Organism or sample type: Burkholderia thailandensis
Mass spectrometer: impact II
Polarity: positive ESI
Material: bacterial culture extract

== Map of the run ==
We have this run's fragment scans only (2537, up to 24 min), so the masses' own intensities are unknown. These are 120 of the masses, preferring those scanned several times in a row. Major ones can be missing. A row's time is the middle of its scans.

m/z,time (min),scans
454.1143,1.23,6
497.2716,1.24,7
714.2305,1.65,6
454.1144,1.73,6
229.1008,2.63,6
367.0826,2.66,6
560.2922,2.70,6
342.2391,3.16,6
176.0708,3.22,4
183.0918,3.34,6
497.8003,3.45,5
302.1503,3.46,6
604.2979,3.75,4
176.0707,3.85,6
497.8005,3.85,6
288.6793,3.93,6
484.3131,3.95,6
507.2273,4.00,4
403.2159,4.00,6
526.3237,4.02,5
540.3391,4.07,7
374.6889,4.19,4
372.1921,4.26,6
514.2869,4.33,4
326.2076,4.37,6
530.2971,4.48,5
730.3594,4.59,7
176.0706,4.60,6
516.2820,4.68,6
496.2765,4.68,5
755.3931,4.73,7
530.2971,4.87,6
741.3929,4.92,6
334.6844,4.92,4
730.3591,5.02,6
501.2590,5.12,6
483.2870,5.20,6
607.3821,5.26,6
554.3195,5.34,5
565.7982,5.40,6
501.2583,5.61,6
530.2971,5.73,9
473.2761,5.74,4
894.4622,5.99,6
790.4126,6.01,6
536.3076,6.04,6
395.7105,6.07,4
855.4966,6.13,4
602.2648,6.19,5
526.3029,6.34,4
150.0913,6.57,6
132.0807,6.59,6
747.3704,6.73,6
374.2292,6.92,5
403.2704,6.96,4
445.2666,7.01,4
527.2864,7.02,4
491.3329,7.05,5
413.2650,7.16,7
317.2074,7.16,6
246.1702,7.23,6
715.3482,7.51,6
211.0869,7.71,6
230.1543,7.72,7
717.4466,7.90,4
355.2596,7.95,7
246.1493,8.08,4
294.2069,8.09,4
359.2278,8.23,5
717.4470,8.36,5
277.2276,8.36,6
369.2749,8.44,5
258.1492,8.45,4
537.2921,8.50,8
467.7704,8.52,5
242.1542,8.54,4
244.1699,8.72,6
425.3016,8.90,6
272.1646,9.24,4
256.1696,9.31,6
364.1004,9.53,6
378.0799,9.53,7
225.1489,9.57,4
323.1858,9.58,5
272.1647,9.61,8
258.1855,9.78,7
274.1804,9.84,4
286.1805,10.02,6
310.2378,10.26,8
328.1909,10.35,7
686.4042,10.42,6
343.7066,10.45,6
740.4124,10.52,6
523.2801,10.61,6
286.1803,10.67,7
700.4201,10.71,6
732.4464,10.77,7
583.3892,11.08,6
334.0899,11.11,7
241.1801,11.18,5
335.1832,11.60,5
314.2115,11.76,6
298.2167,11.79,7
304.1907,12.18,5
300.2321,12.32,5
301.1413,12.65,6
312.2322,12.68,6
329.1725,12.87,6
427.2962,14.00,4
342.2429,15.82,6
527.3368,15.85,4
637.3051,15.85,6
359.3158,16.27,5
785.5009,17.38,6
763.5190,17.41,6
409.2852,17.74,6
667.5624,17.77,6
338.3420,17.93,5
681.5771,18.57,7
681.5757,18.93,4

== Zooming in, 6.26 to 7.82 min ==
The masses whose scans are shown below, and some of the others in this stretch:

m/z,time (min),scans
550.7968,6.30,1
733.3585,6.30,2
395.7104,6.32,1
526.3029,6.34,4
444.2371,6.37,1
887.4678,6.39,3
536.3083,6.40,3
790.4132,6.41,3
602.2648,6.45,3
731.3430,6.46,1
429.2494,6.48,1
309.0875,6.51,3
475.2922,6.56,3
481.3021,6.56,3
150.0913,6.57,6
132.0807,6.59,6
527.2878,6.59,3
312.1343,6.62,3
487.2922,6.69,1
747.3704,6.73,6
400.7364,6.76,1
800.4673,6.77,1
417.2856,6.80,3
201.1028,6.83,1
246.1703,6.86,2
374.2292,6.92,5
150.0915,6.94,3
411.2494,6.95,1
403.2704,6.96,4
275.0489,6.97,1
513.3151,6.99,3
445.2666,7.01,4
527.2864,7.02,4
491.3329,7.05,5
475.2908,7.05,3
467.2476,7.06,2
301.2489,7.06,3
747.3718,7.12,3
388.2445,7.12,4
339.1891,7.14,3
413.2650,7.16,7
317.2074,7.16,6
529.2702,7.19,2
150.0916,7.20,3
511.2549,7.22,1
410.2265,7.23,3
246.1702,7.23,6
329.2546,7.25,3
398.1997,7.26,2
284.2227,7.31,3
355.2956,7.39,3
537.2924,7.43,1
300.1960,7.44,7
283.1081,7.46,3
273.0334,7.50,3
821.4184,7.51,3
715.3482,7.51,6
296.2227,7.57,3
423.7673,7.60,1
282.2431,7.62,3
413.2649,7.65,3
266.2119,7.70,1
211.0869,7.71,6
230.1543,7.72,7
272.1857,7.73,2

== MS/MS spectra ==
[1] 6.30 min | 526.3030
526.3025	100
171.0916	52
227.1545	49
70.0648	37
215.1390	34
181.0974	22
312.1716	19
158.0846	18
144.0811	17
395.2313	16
Best ion formula, uncertain: C28H40N5O5+. Estimated probability 0.66.
Fragment ions: 70.0648: C4H8N+ | 144.0811: C10H10N+ | 158.0846: C10H10N2+• | 171.0916: C11H11N2+ | 181.0974: C9H13N2O2+ | 215.1390: C10H19N2O3+ | 227.1545: C15H19N2+ | 312.1716: C18H22N3O2+ | 395.2313: C22H29N5O2+• | 526.3025: C28H40N5O5+ precursor
Structure candidates for C28H39N5O5 [M+H]+, most likely first: CC(C)CC1NC(C(=O)NCC(=O)N2CCCC2C(=O)NC(C(=O)O)C(C)C)Cc2c[nH]c3cccc1c23 (in silico) (0.11) | other (0.89)

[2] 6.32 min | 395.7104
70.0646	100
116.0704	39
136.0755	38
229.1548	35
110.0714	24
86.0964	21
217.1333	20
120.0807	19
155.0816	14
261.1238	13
Fragments with one fitting formula: 155.0816 C7H11N2O2+, 136.0755 C8H10NO+, 120.0807 C8H10N+, 116.0704 C5H10NO2+, 110.0714 C5H8N3+, 86.0964 C5H12N+, 70.0646 C4H8N+. Commonly read as 136.0755 (tyrosine immonium), 120.0807 (phenylalanine immonium), 110.0714 (histidine immonium), though other structures fit.

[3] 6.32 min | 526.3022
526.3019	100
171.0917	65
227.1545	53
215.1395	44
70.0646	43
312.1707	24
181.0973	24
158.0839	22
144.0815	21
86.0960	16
Best ion formula, uncertain: C28H40N5O5+. Estimated probability 0.66.
Fragment ions: 70.0646: C4H8N+ | 86.0960: C5H12N+ | 144.0815: C10H10N+ | 158.0839: C10H10N2+• | 171.0917: C11H11N2+ | 181.0973: C9H13N2O2+ | 215.1395: C10H19N2O3+ | 227.1545: C15H19N2+ | 312.1707: C18H22N3O2+ | 526.3019: C28H40N5O5+ precursor
Structure candidates for C28H39N5O5 [M+H]+, most likely first: CC(C)CC1NC(C(=O)NCC(=O)N2CCCC2C(=O)NC(C(=O)O)C(C)C)Cc2c[nH]c3cccc1c23 (in silico) (0.11) | other (0.89)

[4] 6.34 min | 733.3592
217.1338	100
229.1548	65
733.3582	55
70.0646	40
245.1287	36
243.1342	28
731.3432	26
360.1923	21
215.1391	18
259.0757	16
Ion C35H53N6O9S+, likely [M+H]+ of C35H52N6O9S; structure open. Estimated probability 0.87.
Fragment ions: 70.0646: C4H8N+ | 215.1391: C10H19N2O3+ | 217.1338: C13H17N2O+ | 229.1548: C11H21N2O3+ | 243.1342: C11H19N2O4+ | 245.1287: C14H17N2O2+ | 733.3582: C35H53N6O9S+ precursor

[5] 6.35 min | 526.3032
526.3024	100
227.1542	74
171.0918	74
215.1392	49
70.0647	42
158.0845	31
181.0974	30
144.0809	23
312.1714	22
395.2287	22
Best ion formula, uncertain: C28H40N5O5+. Estimated probability 0.66.
Fragment ions: 70.0647: C4H8N+ | 144.0809: C10H10N+ | 158.0845: C10H10N2+• | 171.0918: C11H11N2+ | 181.0974: C9H13N2O2+ | 215.1392: C10H19N2O3+ | 227.1542: C15H19N2+ | 312.1714: C18H22N3O2+ | 395.2287: C19H31N4O5+ | 526.3024: C28H40N5O5+ precursor
Structure candidates for C28H39N5O5 [M+H]+, most likely first: CC(C)CC1NC(C(=O)NCC(=O)N2CCCC2C(=O)NC(C(=O)O)C(C)C)Cc2c[nH]c3cccc1c23 (in silico) (0.11) | other (0.89)

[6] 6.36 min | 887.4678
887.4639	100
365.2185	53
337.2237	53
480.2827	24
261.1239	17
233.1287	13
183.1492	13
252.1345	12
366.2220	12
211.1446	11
Ion C46H63N8O10+, likely [M+H]+ of C46H62N8O10; structure open. Estimated probability 0.77. Class: Carboxylic acids and derivatives.
Fragment ions: 183.1492: C10H19N2O+ | 211.1446: C11H19N2O2+ | 233.1287: C13H17N2O2+ | 252.1345: C12H18N3O3+ | 261.1239: C14H17N2O3+ | 337.2237: C17H29N4O3+ | 480.2827: C23H38N5O6+ | 887.4639: C46H63N8O10+ precursor

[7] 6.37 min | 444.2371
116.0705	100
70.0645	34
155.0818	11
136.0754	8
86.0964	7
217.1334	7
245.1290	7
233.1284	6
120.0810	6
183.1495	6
Fragments with one fitting formula: 155.0818 C7H11N2O2+, 136.0754 C8H10NO+, 120.0810 C8H10N+, 116.0705 C5H10NO2+, 86.0964 C5H12N+, 70.0645 C4H8N+. Commonly read as 70.0645 (proline immonium), though other structures fit.

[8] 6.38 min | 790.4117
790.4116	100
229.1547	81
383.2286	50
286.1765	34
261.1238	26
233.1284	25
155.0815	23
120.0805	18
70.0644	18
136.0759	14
Likely CCC(C)C(NC(=O)C1CCCN1C(=O)CNC(=O)C1CCCN1C(=O)C(Cc1ccccc1)NC(=O)C1CCCN1C(=O)C(N)Cc1ccc(O)cc1)C(=O)O or a close isomer (C41H55N7O9, [M+H]+). Estimated probability 0.73.
Fragment ions: 70.0644: C4H8N+ | 120.0805: C8H10N+ | 136.0759: C8H10NO+ | 155.0815: C7H11N2O2+ | 229.1547: C11H21N2O3+ | 233.1284: C13H17N2O2+ | 261.1238: C14H17N2O3+ | 790.4116: C41H56N7O9+ precursor

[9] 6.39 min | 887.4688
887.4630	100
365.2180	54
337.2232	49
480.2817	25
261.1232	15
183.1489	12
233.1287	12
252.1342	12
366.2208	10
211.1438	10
Ion C46H63N8O10+, likely [M+H]+ of C46H62N8O10; structure open. Estimated probability 0.77. Class: Carboxylic acids and derivatives.
Fragment ions: 183.1489: C10H19N2O+ | 211.1438: C11H19N2O2+ | 233.1287: C13H17N2O2+ | 252.1342: C12H18N3O3+ | 261.1232: C14H17N2O3+ | 887.4630: C46H63N8O10+ precursor

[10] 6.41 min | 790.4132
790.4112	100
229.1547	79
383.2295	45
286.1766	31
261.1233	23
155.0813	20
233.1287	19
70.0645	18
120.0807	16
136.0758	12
Likely CCC(C)C(NC(=O)C1CCCN1C(=O)CNC(=O)C1CCCN1C(=O)C(Cc1ccccc1)NC(=O)C1CCCN1C(=O)C(N)Cc1ccc(O)cc1)C(=O)O or a close isomer (C41H55N7O9, [M+H]+). Estimated probability 0.73.
Fragment ions: 70.0645: C4H8N+ | 120.0807: C8H10N+ | 136.0758: C8H10NO+ | 155.0813: C7H11N2O2+ | 229.1547: C11H21N2O3+ | 233.1287: C13H17N2O2+ | 261.1233: C14H17N2O3+ | 383.2295: C18H31N4O5+ | 790.4112: C41H56N7O9+ precursor

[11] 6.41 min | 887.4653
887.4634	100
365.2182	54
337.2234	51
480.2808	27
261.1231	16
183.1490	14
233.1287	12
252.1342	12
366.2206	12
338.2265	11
Ion C46H63N8O10+, likely [M+H]+ of C46H62N8O10; structure open. Estimated probability 0.77. Class: Carboxylic acids and derivatives.
Fragment ions: 183.1490: C10H19N2O+ | 233.1287: C13H17N2O2+ | 252.1342: C12H18N3O3+ | 261.1231: C14H17N2O3+ | 337.2234: C17H29N4O3+ | 887.4634: C46H63N8O10+ precursor

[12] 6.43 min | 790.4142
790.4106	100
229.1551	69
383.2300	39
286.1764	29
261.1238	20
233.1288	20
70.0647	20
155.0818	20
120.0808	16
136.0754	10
Likely CCC(C)C(NC(=O)C1CCCN1C(=O)CNC(=O)C1CCCN1C(=O)C(Cc1ccccc1)NC(=O)C1CCCN1C(=O)C(N)Cc1ccc(O)cc1)C(=O)O or a close isomer (C41H55N7O9, [M+H]+). Estimated probability 0.72.
Fragment ions: 70.0647: C4H8N+ | 120.0808: C8H10N+ | 136.0754: C8H10NO+ | 155.0818: C7H11N2O2+ | 229.1551: C11H21N2O3+ | 233.1288: C13H17N2O2+ | 261.1238: C14H17N2O3+ | 790.4106: C41H56N7O9+ precursor

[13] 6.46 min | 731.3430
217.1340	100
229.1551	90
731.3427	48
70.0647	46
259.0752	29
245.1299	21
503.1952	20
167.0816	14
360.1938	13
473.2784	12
Fragments with one fitting formula: 167.0816 C8H11N2O2+, 70.0647 C4H8N+. Commonly read as 70.0647 (proline immonium), though other structures fit.

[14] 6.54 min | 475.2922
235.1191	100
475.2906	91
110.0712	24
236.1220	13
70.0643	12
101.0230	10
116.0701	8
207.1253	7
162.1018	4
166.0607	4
Best ion formula, uncertain: C25H39N4O5+. This spectrum alone may not be enough to confirm it. Estimated probability 0.59.
Fragment ions: 70.0643: C4H8N+ | 101.0230: C4H5O3+ | 110.0712: C5H8N3+ | 116.0701: C5H10NO2+ | 162.1018: C9H12N3+ | 166.0607: C7H8N3O2+ | 235.1191: C11H15N4O2+ | 475.2906: C25H39N4O5+ precursor

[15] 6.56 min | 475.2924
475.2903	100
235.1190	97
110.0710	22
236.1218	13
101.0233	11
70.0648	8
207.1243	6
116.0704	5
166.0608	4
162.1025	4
Fragments with one fitting formula: 110.0710 C5H8N3+, 101.0233 C4H5O3+, 70.0648 C4H8N+. Commonly read as 110.0710 (histidine immonium), though other structures fit. Candidate ion formulas, none certain: C25H39N4O5+, score 0.08.

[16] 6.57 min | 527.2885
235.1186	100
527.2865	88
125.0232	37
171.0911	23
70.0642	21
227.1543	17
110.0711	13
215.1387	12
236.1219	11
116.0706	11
Fragments with one fitting formula: 171.0911 C11H11N2+, 125.0232 C6H5O3+, 116.0706 C5H10NO2+, 110.0711 C5H8N3+.

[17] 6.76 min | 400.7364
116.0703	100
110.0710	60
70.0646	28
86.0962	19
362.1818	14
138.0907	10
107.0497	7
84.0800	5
Fragments with one fitting formula: 116.0703 C5H10NO2+, 110.0710 C5H8N3+, 107.0497 C7H7O+, 86.0962 C5H12N+, 70.0646 C4H8N+. Commonly read as 110.0710 (histidine immonium), 86.0962 (leucine or isoleucine immonium), 70.0646 (proline immonium), though other structures fit.

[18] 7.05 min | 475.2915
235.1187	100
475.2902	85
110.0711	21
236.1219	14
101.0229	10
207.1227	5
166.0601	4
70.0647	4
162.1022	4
Fragments with one fitting formula: 110.0711 C5H8N3+, 101.0229 C4H5O3+. Commonly read as 110.0711 (histidine immonium), though other structures fit.

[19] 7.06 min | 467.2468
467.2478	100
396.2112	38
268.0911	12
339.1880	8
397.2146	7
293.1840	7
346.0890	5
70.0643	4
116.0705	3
Ion C20H36N4NaO7+, likely [M+Na]+ of C20H36N4O7; structure open. Estimated probability 0.79.
Fragment ions: 70.0643: C4H8N+ | 116.0705: C5H10NO2+ | 268.0911: C9H15N3NaO5+ | 293.1840: C14H26N2NaO3+ | 396.2112: C17H31N3NaO6+ (C3H5NO lost) | 467.2478: C20H36N4NaO7+ precursor

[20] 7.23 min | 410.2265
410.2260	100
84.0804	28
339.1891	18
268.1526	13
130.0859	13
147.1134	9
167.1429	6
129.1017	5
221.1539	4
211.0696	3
Best ion formula, uncertain: C18H33N3NaO6+. Estimated probability 0.58.
Fragment ions: 84.0804: C5H10N+ | 129.1017: C6H13N2O+ | 130.0859: C6H12NO2+ | 147.1134: C6H15N2O2+ | 167.1429: C11H19O+ | 211.0696: C7H12N2NaO4+ | 221.1539: C14H21O2+ | 268.1526: C12H23NNaO4+ | 339.1891: C15H28N2NaO5+ (C3H5NO lost) | 410.2260: C18H33N3NaO6+ precursor

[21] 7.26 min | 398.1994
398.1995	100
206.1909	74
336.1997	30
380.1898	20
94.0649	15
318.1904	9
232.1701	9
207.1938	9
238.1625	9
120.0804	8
Candidate ion formulas, none certain: C20H32NO5S+, score 0.77. Assuming C20H32NO5S+: assigned ions: 380.1898 C20H30NO4S+, 336.1997 C19H30NO2S+, 238.1625 C14H24NS+, 232.1701 C15H22NO+, 206.1909 C14H24N+, 120.0804 C8H10N+, 94.0649 C6H8N+.

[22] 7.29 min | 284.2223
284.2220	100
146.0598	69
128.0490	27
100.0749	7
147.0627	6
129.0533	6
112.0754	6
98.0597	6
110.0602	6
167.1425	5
Best ion formula, uncertain: C16H30NO3+. This ion alone may not settle the call.

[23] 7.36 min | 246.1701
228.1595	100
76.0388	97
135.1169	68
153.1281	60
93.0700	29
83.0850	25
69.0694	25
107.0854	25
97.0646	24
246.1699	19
C12H23NO4, seen as [M+H]+. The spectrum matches 3-hydroxydecanoyl glycine, OC(=O)CNC(=O)CC(O)CCCCCCC (MSI level 2).
Fragment ions: 69.0694: C5H9+ | 76.0388: C2H6NO2+ | 83.0850: C6H11+ | 93.0700: C7H9+ | 97.0646: C6H9O+ | 107.0854: C8H11+ | 135.1169: C10H15+ | 153.1281: C10H17O+ (C2H7NO3 lost) | 228.1595: C12H22NO3+ (H2O lost) | 246.1699: C12H24NO4+ precursor

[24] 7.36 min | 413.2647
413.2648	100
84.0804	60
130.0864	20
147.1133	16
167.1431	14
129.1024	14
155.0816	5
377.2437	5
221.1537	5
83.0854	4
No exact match. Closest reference: FA 12:1 amide of lysine ([M+H]+ 327.2642), shifted by +86.0004 (+C3H2O3). 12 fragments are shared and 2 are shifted. That gives C21H36N2O6 ([M+H]+). The scaffold is a hypothesis.
Fragment ions: 83.0854: C6H11+ | 84.0804: C5H10N+ | 129.1024: C6H13N2O+ | 130.0864: C6H12NO2+ | 147.1133: C6H15N2O2+ | 377.2437: C21H33N2O4+ (2 H2O lost) | 413.2648: C21H37N2O6+ precursor

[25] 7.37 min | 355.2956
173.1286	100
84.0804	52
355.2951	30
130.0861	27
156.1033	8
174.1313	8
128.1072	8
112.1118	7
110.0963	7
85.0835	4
Ion formula C20H39N2O3+; adduct and structure open. Estimated probability 0.95. Class: Carboxylic acids and derivatives.
Fragment ions: 84.0804: C5H10N+ | 110.0963: C7H12N+ | 112.1118: C7H14N+ | 128.1072: C7H14NO+ | 130.0861: C6H12NO2+ | 173.1286: C8H17N2O2+ | 355.2951: C20H39N2O3+ precursor

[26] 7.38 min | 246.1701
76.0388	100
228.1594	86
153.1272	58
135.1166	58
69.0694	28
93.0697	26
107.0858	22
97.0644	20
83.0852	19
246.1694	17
[M+H]+, C12H23NO4, CCCCCCCC(O)CC(=O)NCC(=O)O, 3-hydroxydecanoyl glycine [level 2].
Fragment ions: 69.0694: C5H9+ | 76.0388: C2H6NO2+ | 83.0852: C6H11+ | 93.0697: C7H9+ | 97.0644: C6H9O+ | 107.0858: C8H11+ | 135.1166: C10H15+ | 153.1272: C10H17O+ (C2H7NO3 lost) | 228.1594: C12H22NO3+ (H2O lost) | 246.1694: C12H24NO4+ precursor

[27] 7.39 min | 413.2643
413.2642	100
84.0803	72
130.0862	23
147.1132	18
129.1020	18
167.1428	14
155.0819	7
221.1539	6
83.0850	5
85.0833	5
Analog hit: FA 12:1 amide of lysine | [M+H]+ | delta +86.0004 | +C3H2O3. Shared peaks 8, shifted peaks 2. So [M+H]+ of C21H36N2O6. The scaffold is a hypothesis.
Fragment ions: 83.0850: C6H11+ | 84.0803: C5H10N+ | 129.1020: C6H13N2O+ | 130.0862: C6H12NO2+ | 147.1132: C6H15N2O2+ | 413.2642: C21H37N2O6+ precursor

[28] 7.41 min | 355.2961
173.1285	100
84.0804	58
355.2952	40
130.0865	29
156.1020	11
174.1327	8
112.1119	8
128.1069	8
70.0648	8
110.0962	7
Ion formula C20H39N2O3+; adduct and structure open. Estimated probability 0.95.
Fragment ions: 70.0648: C4H8N+ | 84.0804: C5H10N+ | 110.0962: C7H12N+ | 112.1119: C7H14N+ | 128.1069: C7H14NO+ | 130.0865: C6H12NO2+ | 156.1020: C8H14NO2+ | 173.1285: C8H17N2O2+ | 355.2952: C20H39N2O3+ precursor

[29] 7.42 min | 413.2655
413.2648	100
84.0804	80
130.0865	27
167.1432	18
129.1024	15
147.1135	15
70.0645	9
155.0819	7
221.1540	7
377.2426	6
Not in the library, but it fragments like FA 12:1 amide of lysine offset by +86.0004 = +C3H2O3. (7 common, 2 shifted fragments) Formula C21H36N2O6, [M+H]+. The scaffold is a hypothesis.
Fragment ions: 84.0804: C5H10N+ | 129.1024: C6H13N2O+ | 130.0865: C6H12NO2+ | 147.1135: C6H15N2O2+ | 377.2426: C21H33N2O4+ (2 H2O lost) | 413.2648: C21H37N2O6+ precursor

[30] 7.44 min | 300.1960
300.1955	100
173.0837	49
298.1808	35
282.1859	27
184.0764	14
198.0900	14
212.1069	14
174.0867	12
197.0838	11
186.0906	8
Ion C19H26NO2+, likely [M+H]+ of C19H25NO2; structure open. Estimated probability 0.94.
Fragment ions: 173.0837: C11H11NO+• | 184.0764: C12H10NO+ | 186.0906: C12H12NO+ | 197.0838: C13H11NO+• | 212.1069: C14H14NO+ (C5H12O lost) | 282.1859: C19H24NO+ (H2O lost) | 300.1955: C19H26NO2+ precursor
Structure candidates for C19H25NO2 [M+H]+, most likely first: CCCCCCC=CCc1c(C)c(O)c2ccccc2[n+]1[O-] (0.15) | 2-[(E)-1-hydroxynon-2-enyl]-3-methyl-1H-quinolin-4-one, CCCCCCC=CC(O)c1[nH]c2ccccc2c(=O)c1C (0.06) | CCCCCCC1OC1Cc1[nH]c2ccccc2c(=O)c1C (in silico) (0.03) | CCCCCCCC(=O)Cc1[nH]c2ccccc2c(=O)c1C (in silico) (0.03) | other (0.73)

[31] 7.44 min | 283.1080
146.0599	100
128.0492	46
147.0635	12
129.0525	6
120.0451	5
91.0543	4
Ion C16H15N2O3+, likely [M+H]+ of C16H14N2O3; structure open. Estimated probability 0.87.
Fragment ions: 120.0451: C7H6NO+ | 128.0492: C9H6N+ | 146.0599: C9H8NO+

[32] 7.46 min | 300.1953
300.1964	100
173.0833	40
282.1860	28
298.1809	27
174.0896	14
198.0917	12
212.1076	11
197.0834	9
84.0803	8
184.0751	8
Ion C19H26NO2+, likely [M+H]+ of C19H25NO2; structure open. Estimated probability 0.94. Class: Quinolines and derivatives.
Fragment ions: 84.0803: C5H10N+ | 173.0833: C11H11NO+• | 184.0751: C12H10NO+ | 197.0834: C13H11NO+• | 198.0917: C13H12NO+ | 212.1076: C14H14NO+ (C5H12O lost) | 282.1860: C19H24NO+ (H2O lost) | 300.1964: C19H26NO2+ precursor
Structure candidates for C19H25NO2 [M+H]+, most likely first: CCCCCCC=CCc1c(C)c(O)c2ccccc2[n+]1[O-] (0.15) | 2-[(E)-1-hydroxynon-2-enyl]-3-methyl-1H-quinolin-4-one, CCCCCCC=CC(O)c1[nH]c2ccccc2c(=O)c1C (0.06) | CCCCCCC1OC1Cc1[nH]c2ccccc2c(=O)c1C (in silico) (0.03) | CCCCCCCC(=O)Cc1[nH]c2ccccc2c(=O)c1C (in silico) (0.03) | other (0.73)

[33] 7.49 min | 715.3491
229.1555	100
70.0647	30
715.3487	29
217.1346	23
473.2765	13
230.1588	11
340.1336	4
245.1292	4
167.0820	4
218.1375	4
Ion C35H51N6O8S+, likely [M+H]+ of C35H50N6O8S; structure open. Estimated probability 0.92. Class: Polypeptides.
Fragment ions: 70.0647: C4H8N+ | 229.1555: C11H21N2O3+ | 715.3487: C35H51N6O8S+ precursor

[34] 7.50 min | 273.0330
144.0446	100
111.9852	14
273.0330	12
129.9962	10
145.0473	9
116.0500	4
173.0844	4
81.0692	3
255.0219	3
Likely Indolokine A5, O=C(O)c1csc(C(=O)c2c[nH]c3ccccc23)n1 (C13H8N2O3S, [M+H]+). Estimated probability 0.74. Class: Indoles and derivatives.
Fragment ions: 111.9852: C4H2NOS+ | 116.0500: C8H6N+ (piece *c1c[nH]c2ccccc12) | 129.9962: C4H4NO2S+ (piece *c1nc(C(=O)O)cs1) | 144.0446: C9H6NO+ (piece *C(=O)c1c[nH]c2ccccc12) | 273.0330: C13H9N2O3S+ precursor
Structure candidates for C13H8N2O3S [M+H]+, most likely first: Indolokine A5, O=C(O)c1csc(C(=O)c2c[nH]c3ccccc23)n1 (0.74) | 1H-indole-3-carbonyl 1,3-thiazole-4-carboxylate, O=C(OC(=O)c1c[nH]c2ccccc12)c1cscn1 (0.03) | other (0.23)

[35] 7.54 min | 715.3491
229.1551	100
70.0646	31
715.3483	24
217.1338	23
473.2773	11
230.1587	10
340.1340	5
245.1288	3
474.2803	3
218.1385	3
Ion C35H51N6O8S+, likely [M+H]+ of C35H50N6O8S; structure open. Estimated probability 0.92. Class: Polypeptides.
Fragment ions: 70.0646: C4H8N+ | 217.1338: C13H17N2O+ | 229.1551: C11H21N2O3+ | 715.3483: C35H51N6O8S+ precursor

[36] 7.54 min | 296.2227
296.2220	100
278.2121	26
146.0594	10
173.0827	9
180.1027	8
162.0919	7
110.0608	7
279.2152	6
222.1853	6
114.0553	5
Ion C17H30NO3+, likely [M+H]+ of C17H29NO3; structure open. Estimated probability 0.92.
Fragment ions: 110.0608: C6H8NO+ | 114.0553: C5H8NO2+ | 146.0594: C9H8NO+ | 162.0919: C10H12NO+ | 180.1027: C10H14NO2+ | 222.1853: C14H24NO+ (C3H6O2 lost) | 278.2121: C17H28NO2+ (H2O lost) | 296.2220: C17H30NO3+ precursor
Structure candidates for C17H29NO3 [M+H]+, most likely first: CCCCCCCCCCCC(O)=C1C(=O)CN(C)C1=O (in silico) (0.19) | other (0.81)

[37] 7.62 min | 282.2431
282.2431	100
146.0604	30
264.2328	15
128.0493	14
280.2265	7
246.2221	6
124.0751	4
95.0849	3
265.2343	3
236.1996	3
Ion formula C17H32NO2+; adduct and structure open.

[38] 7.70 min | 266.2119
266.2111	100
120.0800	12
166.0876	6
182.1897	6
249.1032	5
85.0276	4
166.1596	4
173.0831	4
Best ion formula, uncertain: C16H28NO2+. Estimated probability 0.53.
Fragment ions: 85.0276: C4H5O2+ | 120.0800: C8H10N+ | 166.1596: C11H20N+ | 182.1897: C12H24N+ (C4H4O2 lost) | 266.2111: C16H28NO2+ precursor

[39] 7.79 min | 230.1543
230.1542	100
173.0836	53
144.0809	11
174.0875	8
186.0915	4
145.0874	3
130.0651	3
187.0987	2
[M+H]+ of C15H19NO; best candidate, uncertain: 3-Methyl-2-pentyl-1H-quinolin-4-one, CCCCCc1[nH]c2ccccc2c(=O)c1C. Estimated probability 0.62. Class: Quinolines and derivatives.
Fragment ions: 130.0651: C9H8N+ | 144.0809: C10H10N+ (C5H10O lost) | 173.0836: C11H11NO+• | 186.0915: C12H12NO+ (C3H8 lost) | 230.1542: C15H20NO+ precursor
Structure candidates for C15H19NO [M+H]+, most likely first: 3-Methyl-2-pentyl-1H-quinolin-4-one, CCCCCc1[nH]c2ccccc2c(=O)c1C (0.62) | 1-Methyl-2-pentyl-4(1H)-quinolinone, CCCCCc1cc(=O)c2ccccc2n1C (0.04) | 2-methyl-3-pentyl-1H-quinolin-4-one, CCCCCc1c(C)[nH]c2ccccc2c1=O (0.04) | other (0.30)

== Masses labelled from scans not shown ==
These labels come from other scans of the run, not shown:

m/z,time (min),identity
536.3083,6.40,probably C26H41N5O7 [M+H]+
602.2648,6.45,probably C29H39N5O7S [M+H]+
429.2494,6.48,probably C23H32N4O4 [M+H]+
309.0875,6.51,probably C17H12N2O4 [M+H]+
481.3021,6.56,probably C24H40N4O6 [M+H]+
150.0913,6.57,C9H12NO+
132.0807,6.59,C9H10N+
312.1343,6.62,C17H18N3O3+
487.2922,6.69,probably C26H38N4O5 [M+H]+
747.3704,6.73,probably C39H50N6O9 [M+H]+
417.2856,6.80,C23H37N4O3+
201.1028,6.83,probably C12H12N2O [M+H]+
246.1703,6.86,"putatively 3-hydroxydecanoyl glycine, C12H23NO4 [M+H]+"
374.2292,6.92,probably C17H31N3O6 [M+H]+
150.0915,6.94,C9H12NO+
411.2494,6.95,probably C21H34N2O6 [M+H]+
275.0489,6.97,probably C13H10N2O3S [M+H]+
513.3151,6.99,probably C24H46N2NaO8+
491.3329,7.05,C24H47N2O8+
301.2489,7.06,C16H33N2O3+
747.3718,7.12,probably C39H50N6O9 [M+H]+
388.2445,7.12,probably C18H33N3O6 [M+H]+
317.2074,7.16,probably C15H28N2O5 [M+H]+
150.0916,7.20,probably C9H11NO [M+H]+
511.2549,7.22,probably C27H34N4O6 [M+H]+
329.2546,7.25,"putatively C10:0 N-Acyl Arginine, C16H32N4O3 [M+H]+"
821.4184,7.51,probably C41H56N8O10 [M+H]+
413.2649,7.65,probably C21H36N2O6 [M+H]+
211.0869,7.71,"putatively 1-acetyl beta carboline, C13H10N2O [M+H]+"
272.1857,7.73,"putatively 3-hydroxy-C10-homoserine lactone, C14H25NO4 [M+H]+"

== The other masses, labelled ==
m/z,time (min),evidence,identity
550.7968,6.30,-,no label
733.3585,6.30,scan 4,probably C35H52N6O9S [M+H]+
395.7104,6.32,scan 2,no label
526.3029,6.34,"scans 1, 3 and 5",tentatively C28H40N5O5+
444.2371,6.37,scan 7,no label
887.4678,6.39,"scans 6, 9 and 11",probably C46H62N8O10 [M+H]+
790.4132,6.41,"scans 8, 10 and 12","likely CCC(C)C(NC(=O)C1CCCN1C(=O)CNC(=O)C1CCCN1C(=O)C(Cc1ccccc1)NC(=O)C1CCCN1C(=O)C(N)Cc1ccc(O)cc1)C(=O)O or an isomer, C41H55N7O9 [M+H]+"
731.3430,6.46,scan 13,no label
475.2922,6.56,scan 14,tentatively C25H39N4O5+
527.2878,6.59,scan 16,no label
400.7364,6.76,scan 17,no label
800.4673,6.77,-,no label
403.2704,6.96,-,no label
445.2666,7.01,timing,probably [M+H]+ of the molecule that gives 467.2476 (C20H36N4O7)
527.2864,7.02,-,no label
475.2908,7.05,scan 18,no label
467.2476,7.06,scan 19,probably C20H36N4O7 [M+Na]+
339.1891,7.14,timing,probably [M+Na]+ of the molecule that gives 317.2074 (C15H28N2O5)
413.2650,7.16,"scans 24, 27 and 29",probably C21H36N2O6 [M+H]+
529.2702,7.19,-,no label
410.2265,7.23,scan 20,tentatively C18H33N3NaO6+
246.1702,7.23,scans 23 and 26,"putatively 3-hydroxydecanoyl glycine, C12H23NO4 [M+H]+"
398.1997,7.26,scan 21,no label
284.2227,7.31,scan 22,tentatively C16H30NO3+
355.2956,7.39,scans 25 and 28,C20H39N2O3+
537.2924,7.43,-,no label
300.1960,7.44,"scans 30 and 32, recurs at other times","probably C19H25NO2 [M+H]+ (perhaps background, or a peak's tail)"
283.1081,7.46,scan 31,probably C16H14N2O3 [M+H]+
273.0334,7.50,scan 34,"likely Indolokine A5, C13H8N2O3S [M+H]+"
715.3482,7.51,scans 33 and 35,probably C35H50N6O8S [M+H]+
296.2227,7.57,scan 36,probably C17H29NO3 [M+H]+
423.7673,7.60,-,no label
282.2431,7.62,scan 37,probably C17H32NO2+
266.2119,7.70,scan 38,tentatively C16H28NO2+
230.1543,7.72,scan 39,"tentatively 3-Methyl-2-pentyl-1H-quinolin-4-one, C15H19NO [M+H]+"

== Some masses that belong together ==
- At 7.06 min, 2 masses probably come from one molecule, C20H36N4O7: 467.2476 [M+Na]+ and 445.2666 [M+H]+.
- At 7.16 min, 2 masses probably come from one molecule, C15H28N2O5: 317.2074 [M+H]+ and 339.1891 [M+Na]+.